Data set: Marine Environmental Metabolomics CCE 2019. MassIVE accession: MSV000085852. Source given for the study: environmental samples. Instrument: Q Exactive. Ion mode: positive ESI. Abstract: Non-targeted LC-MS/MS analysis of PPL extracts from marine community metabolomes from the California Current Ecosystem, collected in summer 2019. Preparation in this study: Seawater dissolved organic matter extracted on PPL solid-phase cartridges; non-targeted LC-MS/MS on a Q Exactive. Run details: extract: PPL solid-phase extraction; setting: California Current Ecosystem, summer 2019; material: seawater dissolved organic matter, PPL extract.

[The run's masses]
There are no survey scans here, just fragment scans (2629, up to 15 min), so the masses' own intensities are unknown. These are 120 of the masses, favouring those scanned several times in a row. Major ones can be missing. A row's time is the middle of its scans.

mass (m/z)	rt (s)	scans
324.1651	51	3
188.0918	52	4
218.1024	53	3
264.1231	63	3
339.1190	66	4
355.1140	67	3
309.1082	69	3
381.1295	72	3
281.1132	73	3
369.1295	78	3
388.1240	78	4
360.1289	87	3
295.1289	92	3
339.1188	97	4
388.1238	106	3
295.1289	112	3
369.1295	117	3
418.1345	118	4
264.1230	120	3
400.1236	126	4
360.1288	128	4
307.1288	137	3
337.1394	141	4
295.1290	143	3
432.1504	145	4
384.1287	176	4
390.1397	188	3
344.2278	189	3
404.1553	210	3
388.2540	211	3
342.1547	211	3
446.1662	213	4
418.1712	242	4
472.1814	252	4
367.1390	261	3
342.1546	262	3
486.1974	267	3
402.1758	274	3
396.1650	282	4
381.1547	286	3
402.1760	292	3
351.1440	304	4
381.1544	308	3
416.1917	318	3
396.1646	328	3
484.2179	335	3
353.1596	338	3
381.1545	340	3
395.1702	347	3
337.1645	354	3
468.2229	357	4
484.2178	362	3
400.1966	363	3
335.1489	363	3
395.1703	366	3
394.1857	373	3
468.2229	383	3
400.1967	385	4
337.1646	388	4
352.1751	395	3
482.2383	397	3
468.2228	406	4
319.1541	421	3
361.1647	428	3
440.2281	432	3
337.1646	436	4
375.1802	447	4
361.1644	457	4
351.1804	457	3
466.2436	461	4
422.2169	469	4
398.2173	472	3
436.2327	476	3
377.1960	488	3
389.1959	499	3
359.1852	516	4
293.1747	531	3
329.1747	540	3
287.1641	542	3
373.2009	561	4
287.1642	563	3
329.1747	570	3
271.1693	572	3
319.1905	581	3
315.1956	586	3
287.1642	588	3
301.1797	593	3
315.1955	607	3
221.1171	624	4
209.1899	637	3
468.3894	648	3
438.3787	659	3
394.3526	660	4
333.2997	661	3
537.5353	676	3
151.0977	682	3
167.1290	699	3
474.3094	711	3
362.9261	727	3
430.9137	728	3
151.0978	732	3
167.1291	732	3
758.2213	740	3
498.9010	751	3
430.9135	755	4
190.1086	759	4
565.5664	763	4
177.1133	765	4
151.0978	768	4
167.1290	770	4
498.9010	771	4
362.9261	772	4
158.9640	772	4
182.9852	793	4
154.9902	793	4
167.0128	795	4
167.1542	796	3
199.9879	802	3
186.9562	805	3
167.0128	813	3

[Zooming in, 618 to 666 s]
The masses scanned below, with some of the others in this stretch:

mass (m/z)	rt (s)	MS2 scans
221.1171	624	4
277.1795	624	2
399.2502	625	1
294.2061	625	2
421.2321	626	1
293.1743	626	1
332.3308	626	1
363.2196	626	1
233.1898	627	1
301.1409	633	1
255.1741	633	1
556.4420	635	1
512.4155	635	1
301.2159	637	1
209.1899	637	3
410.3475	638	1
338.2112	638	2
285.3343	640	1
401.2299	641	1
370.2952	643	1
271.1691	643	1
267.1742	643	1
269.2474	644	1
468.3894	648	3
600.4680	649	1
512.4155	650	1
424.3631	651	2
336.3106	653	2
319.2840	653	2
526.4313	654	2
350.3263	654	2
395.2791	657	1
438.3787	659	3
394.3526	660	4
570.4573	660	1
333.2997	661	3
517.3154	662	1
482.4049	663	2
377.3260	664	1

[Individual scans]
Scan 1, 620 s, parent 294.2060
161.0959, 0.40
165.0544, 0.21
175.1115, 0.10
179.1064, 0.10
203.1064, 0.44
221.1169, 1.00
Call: Ion formula C17H28NO3+; adduct and structure open. This scan alone may not settle the call.

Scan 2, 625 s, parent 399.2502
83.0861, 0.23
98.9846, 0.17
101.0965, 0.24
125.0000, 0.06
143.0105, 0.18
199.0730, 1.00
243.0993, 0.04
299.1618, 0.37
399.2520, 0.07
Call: C18H39O7P, seen as [M+H]+. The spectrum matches Tri(butoxyethyl)phosphate, CCCCOCCOP(=O)(OCCOCCCC)OCCOCCCC (MSI level 2). Class: Organic acids and derivatives / Organic phosphoric acids and derivatives.
Peaks: 399.2520: C18H40O7P+ precursor; 243.0993: C8H20O6P+; 199.0730: C6H16O5P+; 143.0105: C2H8O5P+; 125.0000: C2H6O4P+; 101.0965: C6H13O+; 98.9846: H4O4P+; 83.0861: C6H11+

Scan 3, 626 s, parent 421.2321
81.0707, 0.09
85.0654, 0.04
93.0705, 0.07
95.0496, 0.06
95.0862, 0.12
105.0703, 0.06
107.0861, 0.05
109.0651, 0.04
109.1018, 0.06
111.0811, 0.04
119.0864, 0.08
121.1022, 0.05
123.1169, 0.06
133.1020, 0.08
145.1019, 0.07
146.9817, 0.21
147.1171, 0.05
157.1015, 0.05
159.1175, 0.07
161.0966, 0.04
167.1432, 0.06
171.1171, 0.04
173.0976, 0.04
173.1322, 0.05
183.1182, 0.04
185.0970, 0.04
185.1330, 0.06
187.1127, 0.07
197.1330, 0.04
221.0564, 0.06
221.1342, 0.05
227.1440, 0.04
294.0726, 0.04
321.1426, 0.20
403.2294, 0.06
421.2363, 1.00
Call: Comes out with scan 2, and together they fit one molecule, C18H39O7P, as [M+H]+ there and [M+Na]+ here. Likely Tri(butoxyethyl)phosphate, CCCCOCCOP(=O)(OCCOCCCC)OCCOCCCC (C18H39O7P, [M+Na]+). This scan alone may not settle the call.
Possible structures for C18H39O7P [M+Na]+ (probability): 74% Tri(butoxyethyl)phosphate, CCCCOCCOP(=O)(OCCOCCCC)OCCOCCCC; 6% tris[2-(2-methylpropoxy)ethyl] phosphate, CC(C)COCCOP(=O)(OCCOCC(C)C)OCCOCC(C)C; 20% not listed
Peaks: 421.2363: C18H39NaO7P+ precursor; 227.1440: C16H19O+; 221.0564: C6H15NaO5P+; 197.1330: C15H17+; 187.1127: C13H15O+; 185.1330: C14H17+; 185.0970: C13H13O+; 183.1182: C14H15+; 173.1322: C13H17+; 171.1171: C13H15+; 167.1432: C11H19O+; 161.0966: C11H13O+; 159.1175: C12H15+; 147.1171: C11H15+; 146.9817: C2H5NaO4P+; 145.1019: C11H13+; 133.1020: C10H13+; 123.1169: C9H15+; 121.1022: C9H13+; 119.0864: C9H11+; 111.0811: C7H11O+; 109.1018: C8H13+; 109.0651: C7H9O+; 107.0861: C8H11+; 105.0703: C8H9+; 95.0862: C7H11+; 95.0496: C6H7O+; 93.0705: C7H9+; 85.0654: C5H9O+; 81.0707: C6H9+

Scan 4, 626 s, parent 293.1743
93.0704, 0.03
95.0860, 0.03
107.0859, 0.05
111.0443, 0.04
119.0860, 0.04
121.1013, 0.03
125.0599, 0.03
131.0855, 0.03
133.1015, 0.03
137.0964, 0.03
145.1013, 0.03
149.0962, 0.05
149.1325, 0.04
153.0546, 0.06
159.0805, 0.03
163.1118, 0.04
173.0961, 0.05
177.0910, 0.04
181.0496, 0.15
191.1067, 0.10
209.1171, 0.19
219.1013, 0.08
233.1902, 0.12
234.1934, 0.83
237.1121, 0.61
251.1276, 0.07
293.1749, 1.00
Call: Best ion formula, uncertain: C17H25O4+.
Peaks: 293.1749: C17H25O4+ precursor; 237.1121: C13H17O4+; 209.1171: C12H17O3+; 191.1067: C12H15O2+; 181.0496: C9H9O4+; 177.0910: C11H13O2+; 163.1118: C11H15O+; 153.0546: C8H9O3+; 149.1325: C11H17+; 149.0962: C10H13O+; 121.1013: C9H13+; 119.0860: C9H11+; 111.0443: C6H7O2+; 107.0859: C8H11+

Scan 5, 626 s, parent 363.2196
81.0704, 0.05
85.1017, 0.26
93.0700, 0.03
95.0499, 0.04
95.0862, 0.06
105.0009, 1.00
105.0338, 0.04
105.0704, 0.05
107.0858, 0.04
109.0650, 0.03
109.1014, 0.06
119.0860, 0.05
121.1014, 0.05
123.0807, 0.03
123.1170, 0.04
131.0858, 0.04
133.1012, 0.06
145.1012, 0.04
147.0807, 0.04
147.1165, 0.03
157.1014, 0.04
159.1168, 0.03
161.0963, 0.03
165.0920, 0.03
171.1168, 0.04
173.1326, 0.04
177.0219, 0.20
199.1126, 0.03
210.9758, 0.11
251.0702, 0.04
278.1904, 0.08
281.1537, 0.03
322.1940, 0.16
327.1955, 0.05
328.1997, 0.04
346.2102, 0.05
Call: Ion C18H35O5S+, likely [M+H]+ of C18H34O5S; structure open. Class: Carboxylic acids and derivatives. This scan alone may not settle the call.
Peaks: 177.0219: C6H9O4S+; 147.0807: C10H11O+; 145.1012: C11H13+; 133.1012: C10H13+; 121.1014: C9H13+; 119.0860: C9H11+; 109.1014: C8H13+; 107.0858: C8H11+; 105.0704: C8H9+; 105.0338: C7H5O+; 105.0009: C3H5O2S+; 95.0862: C7H11+; 85.1017: C6H13+; 81.0704: C6H9+

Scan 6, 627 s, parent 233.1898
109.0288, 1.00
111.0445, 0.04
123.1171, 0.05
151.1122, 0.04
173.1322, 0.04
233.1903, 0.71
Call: Ion formula C16H25O+; adduct and structure open.

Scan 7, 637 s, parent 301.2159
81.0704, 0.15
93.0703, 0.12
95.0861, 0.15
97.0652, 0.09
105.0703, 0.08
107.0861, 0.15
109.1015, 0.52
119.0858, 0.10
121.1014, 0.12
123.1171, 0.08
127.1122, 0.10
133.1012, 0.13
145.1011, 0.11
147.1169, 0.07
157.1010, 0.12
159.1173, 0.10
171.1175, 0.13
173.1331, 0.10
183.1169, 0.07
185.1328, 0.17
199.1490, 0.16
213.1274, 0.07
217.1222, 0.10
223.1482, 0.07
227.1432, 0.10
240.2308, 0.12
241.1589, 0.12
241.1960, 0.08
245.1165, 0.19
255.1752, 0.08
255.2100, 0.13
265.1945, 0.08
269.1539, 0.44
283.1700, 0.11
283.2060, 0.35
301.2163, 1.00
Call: Ion formula C20H29O2+; adduct and structure open. This scan alone may not settle the call.
Peaks: 301.2163: C20H29O2+ precursor; 283.2060: C20H27O+; 255.1752: C18H23O+; 241.1960: C18H25+; 241.1589: C17H21O+; 227.1432: C16H19O+; 223.1482: C17H19+; 217.1222: C14H17O2+; 213.1274: C15H17O+; 199.1490: C15H19+; 185.1328: C14H17+; 183.1169: C14H15+; 173.1331: C13H17+; 171.1175: C13H15+; 159.1173: C12H15+; 147.1169: C11H15+; 145.1011: C11H13+; 133.1012: C10H13+; 127.1122: C8H15O+; 123.1171: C9H15+; 121.1014: C9H13+; 119.0858: C9H11+; 109.1015: C8H13+; 107.0861: C8H11+; 105.0703: C8H9+; 97.0652: C6H9O+; 95.0861: C7H11+; 93.0703: C7H9+; 81.0704: C6H9+

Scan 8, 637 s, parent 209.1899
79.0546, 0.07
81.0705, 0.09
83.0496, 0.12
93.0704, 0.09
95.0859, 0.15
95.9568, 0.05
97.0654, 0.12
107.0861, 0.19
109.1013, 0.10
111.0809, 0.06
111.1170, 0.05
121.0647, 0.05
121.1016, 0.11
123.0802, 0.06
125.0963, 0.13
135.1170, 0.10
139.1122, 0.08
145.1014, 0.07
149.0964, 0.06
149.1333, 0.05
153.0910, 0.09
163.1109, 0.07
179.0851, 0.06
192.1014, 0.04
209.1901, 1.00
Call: Ion formula C14H25O+; adduct and structure open.
Possible structures (probability): 8% undecyl prop-2-enoate, C=CC(=O)OCCCCCCCCCCC as [M+H-H2O]+; 3% tetradec-1-yn-5-one, C#CCCC(=O)CCCCCCCCC as [M+H]+; 89% not listed
Peaks: 209.1901: C14H25O+ precursor; 149.1333: C11H17+; 139.1122: C9H15O+; 135.1170: C10H15+; 125.0963: C8H13O+; 123.0802: C8H11O+; 121.1016: C9H13+; 111.1170: C8H15+; 111.0809: C7H11O+; 109.1013: C8H13+; 107.0861: C8H11+; 97.0654: C6H9O+; 95.0859: C7H11+; 93.0704: C7H9+; 83.0496: C5H7O+; 81.0705: C6H9+; 79.0546: C6H7+

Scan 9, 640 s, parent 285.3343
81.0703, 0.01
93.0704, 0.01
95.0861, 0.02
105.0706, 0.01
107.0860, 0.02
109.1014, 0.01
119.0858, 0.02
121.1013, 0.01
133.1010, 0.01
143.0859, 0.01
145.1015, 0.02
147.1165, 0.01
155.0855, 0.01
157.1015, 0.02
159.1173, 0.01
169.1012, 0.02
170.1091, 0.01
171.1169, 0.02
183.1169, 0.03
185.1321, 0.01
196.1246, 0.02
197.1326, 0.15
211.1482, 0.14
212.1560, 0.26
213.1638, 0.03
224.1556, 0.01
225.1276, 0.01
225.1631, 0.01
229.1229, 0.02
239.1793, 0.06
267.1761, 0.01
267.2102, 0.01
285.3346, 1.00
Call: Not annotated.

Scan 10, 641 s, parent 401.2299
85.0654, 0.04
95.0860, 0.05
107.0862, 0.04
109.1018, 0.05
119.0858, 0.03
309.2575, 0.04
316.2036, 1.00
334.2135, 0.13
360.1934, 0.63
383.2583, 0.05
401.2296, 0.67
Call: Best ion formula, uncertain: C22H34NaO5+.
Peaks: 401.2296: C22H34NaO5+ precursor; 360.1934: C19H29NaO5+•; 316.2036: C20H28O3+•; 109.1018: C8H13+; 95.0860: C7H11+

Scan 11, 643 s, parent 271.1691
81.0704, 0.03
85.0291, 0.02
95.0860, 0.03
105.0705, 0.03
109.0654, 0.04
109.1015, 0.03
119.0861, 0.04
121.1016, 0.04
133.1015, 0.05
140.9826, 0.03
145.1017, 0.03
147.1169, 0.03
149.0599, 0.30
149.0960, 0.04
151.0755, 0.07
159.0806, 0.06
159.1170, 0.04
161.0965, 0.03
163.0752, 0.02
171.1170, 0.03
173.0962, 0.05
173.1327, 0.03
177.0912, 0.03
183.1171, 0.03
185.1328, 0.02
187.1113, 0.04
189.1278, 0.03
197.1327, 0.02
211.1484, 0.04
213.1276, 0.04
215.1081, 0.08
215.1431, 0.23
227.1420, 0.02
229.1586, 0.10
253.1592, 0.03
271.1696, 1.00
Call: Ion formula C18H23O2+; adduct and structure open.
Peaks: 271.1696: C18H23O2+ precursor; 253.1592: C18H21O+; 229.1586: C16H21O+; 215.1431: C15H19O+; 215.1081: C14H15O2+; 213.1276: C15H17O+; 211.1484: C16H19+; 197.1327: C15H17+; 189.1278: C13H17O+; 185.1328: C14H17+; 183.1171: C14H15+; 177.0912: C11H13O2+; 173.1327: C13H17+; 171.1170: C13H15+; 163.0752: C10H11O2+; 161.0965: C11H13O+; 159.1170: C12H15+; 159.0806: C11H11O+; 151.0755: C9H11O2+; 149.0960: C10H13O+; 149.0599: C9H9O2+; 147.1169: C11H15+; 145.1017: C11H13+; 133.1015: C10H13+; 121.1016: C9H13+; 119.0861: C9H11+; 109.1015: C8H13+; 109.0654: C7H9O+; 105.0705: C8H9+; 95.0860: C7H11+; 85.0291: C4H5O2+; 81.0704: C6H9+

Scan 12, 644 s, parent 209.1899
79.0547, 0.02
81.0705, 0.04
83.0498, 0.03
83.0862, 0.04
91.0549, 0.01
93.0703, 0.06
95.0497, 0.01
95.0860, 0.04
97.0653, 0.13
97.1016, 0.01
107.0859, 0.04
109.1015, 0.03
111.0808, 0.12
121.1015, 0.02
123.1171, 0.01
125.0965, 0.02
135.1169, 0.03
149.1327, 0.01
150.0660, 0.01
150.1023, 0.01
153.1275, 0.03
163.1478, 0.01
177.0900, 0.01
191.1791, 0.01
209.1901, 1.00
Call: Ion formula C14H25O+; adduct and structure open.
Peaks: 209.1901: C14H25O+ precursor; 163.1478: C12H19+; 153.1275: C10H17O+; 149.1327: C11H17+; 135.1169: C10H15+; 125.0965: C8H13O+; 123.1171: C9H15+; 121.1015: C9H13+; 111.0808: C7H11O+; 109.1015: C8H13+; 107.0859: C8H11+; 97.1016: C7H13+; 97.0653: C6H9O+; 95.0860: C7H11+; 95.0497: C6H7O+; 93.0703: C7H9+; 91.0549: C7H7+; 83.0862: C6H11+; 83.0498: C5H7O+; 81.0705: C6H9+; 79.0547: C6H7+

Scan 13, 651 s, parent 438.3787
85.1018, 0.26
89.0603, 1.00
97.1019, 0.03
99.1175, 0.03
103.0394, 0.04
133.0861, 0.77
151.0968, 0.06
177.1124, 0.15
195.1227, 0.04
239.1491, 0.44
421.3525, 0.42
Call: Ion C23H52NO6+, likely [M+NH4]+ of C23H48O6; structure open. Class: Organooxygen compounds.
Peaks: 421.3525: C23H49O6+; 239.1491: C10H23O6+; 195.1227: C8H19O5+; 151.0968: C6H15O4+; 103.0394: C4H7O3+; 85.1018: C6H13+

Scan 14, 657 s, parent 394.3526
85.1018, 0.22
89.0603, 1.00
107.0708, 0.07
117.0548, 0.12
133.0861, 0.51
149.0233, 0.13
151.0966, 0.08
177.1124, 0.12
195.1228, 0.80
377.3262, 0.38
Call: Ion C21H48NO5+, likely [M+NH4]+ of C21H44O5; structure open. Class: Organooxygen compounds.
Possible structures for C21H44O5 [M+NH4]+ (probability): 13% 2-[2-[2-(2-tridecoxyethoxy)ethoxy]ethoxy]ethanol, CCCCCCCCCCCCCOCCOCCOCCOCCO; 6% 2-[2-[2-(2-tridecan-7-yloxyethoxy)ethoxy]ethoxy]ethanol, CCCCCCC(CCCCCC)OCCOCCOCCOCCO; 4% CCCCCCCCCCCC(C)OCCOCCOCCOCCO (in silico); 77% not listed
Peaks: 195.1228: C8H19O5+; 151.0966: C6H15O4+; 117.0548: C5H9O3+; 107.0708: C4H11O3+; 85.1018: C6H13+

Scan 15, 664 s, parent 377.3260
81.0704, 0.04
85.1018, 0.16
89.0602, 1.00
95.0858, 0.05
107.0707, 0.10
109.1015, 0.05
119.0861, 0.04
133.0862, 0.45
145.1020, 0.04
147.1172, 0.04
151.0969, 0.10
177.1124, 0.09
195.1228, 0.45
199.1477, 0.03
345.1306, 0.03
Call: Elutes with scan 14, and the two masses fit one molecule, C21H44O5, as [M+NH4]+ there and [M+H]+ here. [M+H]+ of C21H44O5; a weak lead is 2-[2-[2-(2-tridecoxyethoxy)ethoxy]ethoxy]ethanol, CCCCCCCCCCCCCOCCOCCOCCOCCO or something close to it. Class: Organooxygen compounds.
Peaks: 195.1228: C8H19O5+; 151.0969: C6H15O4+; 119.0861: C9H11+; 109.1015: C8H13+; 107.0707: C4H11O3+; 95.0858: C7H11+; 85.1018: C6H13+

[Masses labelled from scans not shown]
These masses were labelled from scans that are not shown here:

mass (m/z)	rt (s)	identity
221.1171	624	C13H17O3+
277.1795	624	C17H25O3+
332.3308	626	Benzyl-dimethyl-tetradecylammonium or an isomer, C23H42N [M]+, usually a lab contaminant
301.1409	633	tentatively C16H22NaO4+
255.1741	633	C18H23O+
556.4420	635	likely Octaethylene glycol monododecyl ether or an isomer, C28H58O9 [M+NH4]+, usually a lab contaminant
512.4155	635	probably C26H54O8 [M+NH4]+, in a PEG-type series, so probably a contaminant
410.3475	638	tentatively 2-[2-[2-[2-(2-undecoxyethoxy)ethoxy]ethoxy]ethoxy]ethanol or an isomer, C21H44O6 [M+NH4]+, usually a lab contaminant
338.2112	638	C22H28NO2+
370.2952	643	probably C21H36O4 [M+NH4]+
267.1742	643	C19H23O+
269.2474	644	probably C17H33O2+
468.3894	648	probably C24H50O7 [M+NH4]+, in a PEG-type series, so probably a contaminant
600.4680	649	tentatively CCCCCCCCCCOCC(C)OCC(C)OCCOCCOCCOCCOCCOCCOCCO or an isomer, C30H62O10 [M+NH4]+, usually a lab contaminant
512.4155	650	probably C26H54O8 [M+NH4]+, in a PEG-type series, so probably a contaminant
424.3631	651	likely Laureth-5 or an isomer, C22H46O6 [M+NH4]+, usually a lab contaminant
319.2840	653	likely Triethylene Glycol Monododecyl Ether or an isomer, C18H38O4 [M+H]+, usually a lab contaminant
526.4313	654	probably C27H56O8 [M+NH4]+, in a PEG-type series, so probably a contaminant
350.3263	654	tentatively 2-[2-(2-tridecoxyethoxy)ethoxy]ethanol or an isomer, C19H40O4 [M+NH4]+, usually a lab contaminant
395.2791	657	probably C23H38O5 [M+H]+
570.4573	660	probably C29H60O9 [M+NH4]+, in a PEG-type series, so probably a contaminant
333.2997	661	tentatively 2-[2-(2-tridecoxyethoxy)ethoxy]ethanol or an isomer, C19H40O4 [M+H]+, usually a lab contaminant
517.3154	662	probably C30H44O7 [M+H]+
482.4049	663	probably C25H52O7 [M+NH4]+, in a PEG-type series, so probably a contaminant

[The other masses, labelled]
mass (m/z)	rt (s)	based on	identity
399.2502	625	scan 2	putatively Tri(butoxyethyl)phosphate, C18H39O7P [M+H]+, usually a lab contaminant
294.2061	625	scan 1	probably C17H28NO3+
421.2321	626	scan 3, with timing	probably [M+Na]+ of the molecule that gives 399.2502 (putatively Tri(butoxyethyl)phosphate), usually a lab contaminant
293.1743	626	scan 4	tentatively C17H25O4+
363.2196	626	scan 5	probably C18H34O5S [M+H]+
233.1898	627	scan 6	probably C16H25O+
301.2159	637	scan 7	probably C20H29O2+
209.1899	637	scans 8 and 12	C14H25O+
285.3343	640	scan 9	unknown
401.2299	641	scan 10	tentatively C22H34NaO5+
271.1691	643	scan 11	C18H23O2+
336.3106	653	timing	probably [M+NH4]+ of the molecule that gives 319.2840 (likely Triethylene Glycol Monododecyl Ether or an isomer), usually a lab contaminant
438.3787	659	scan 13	probably C23H48O6 [M+NH4]+, in a PEG-type series, so probably a contaminant
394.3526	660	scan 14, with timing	probably [M+NH4]+ of the molecule that gives 377.3260 (C21H44O5), usually a lab contaminant
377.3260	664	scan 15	tentatively 2-[2-[2-(2-tridecoxyethoxy)ethoxy]ethoxy]ethanol or an isomer, C21H44O5 [M+H]+, usually a lab contaminant

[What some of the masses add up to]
- At 625 s, 2 masses probably come from one molecule, putatively Tri(butoxyethyl)phosphate (C18H39O7P), usually a lab contaminant: 399.2502 [M+H]+ and 421.2321 [M+Na]+.
- At 653 s, 2 masses probably come from one molecule, likely Triethylene Glycol Monododecyl Ether or an isomer (C18H38O4), usually a lab contaminant: 319.2840 [M+H]+ and 336.3106 [M+NH4]+.
- At 664 s, 2 masses probably come from one molecule, tentatively 2-[2-[2-(2-tridecoxyethoxy)ethoxy]ethoxy]ethanol or an isomer (C21H44O5), usually a lab contaminant: 377.3260 [M+H]+ and 394.3526 [M+NH4]+.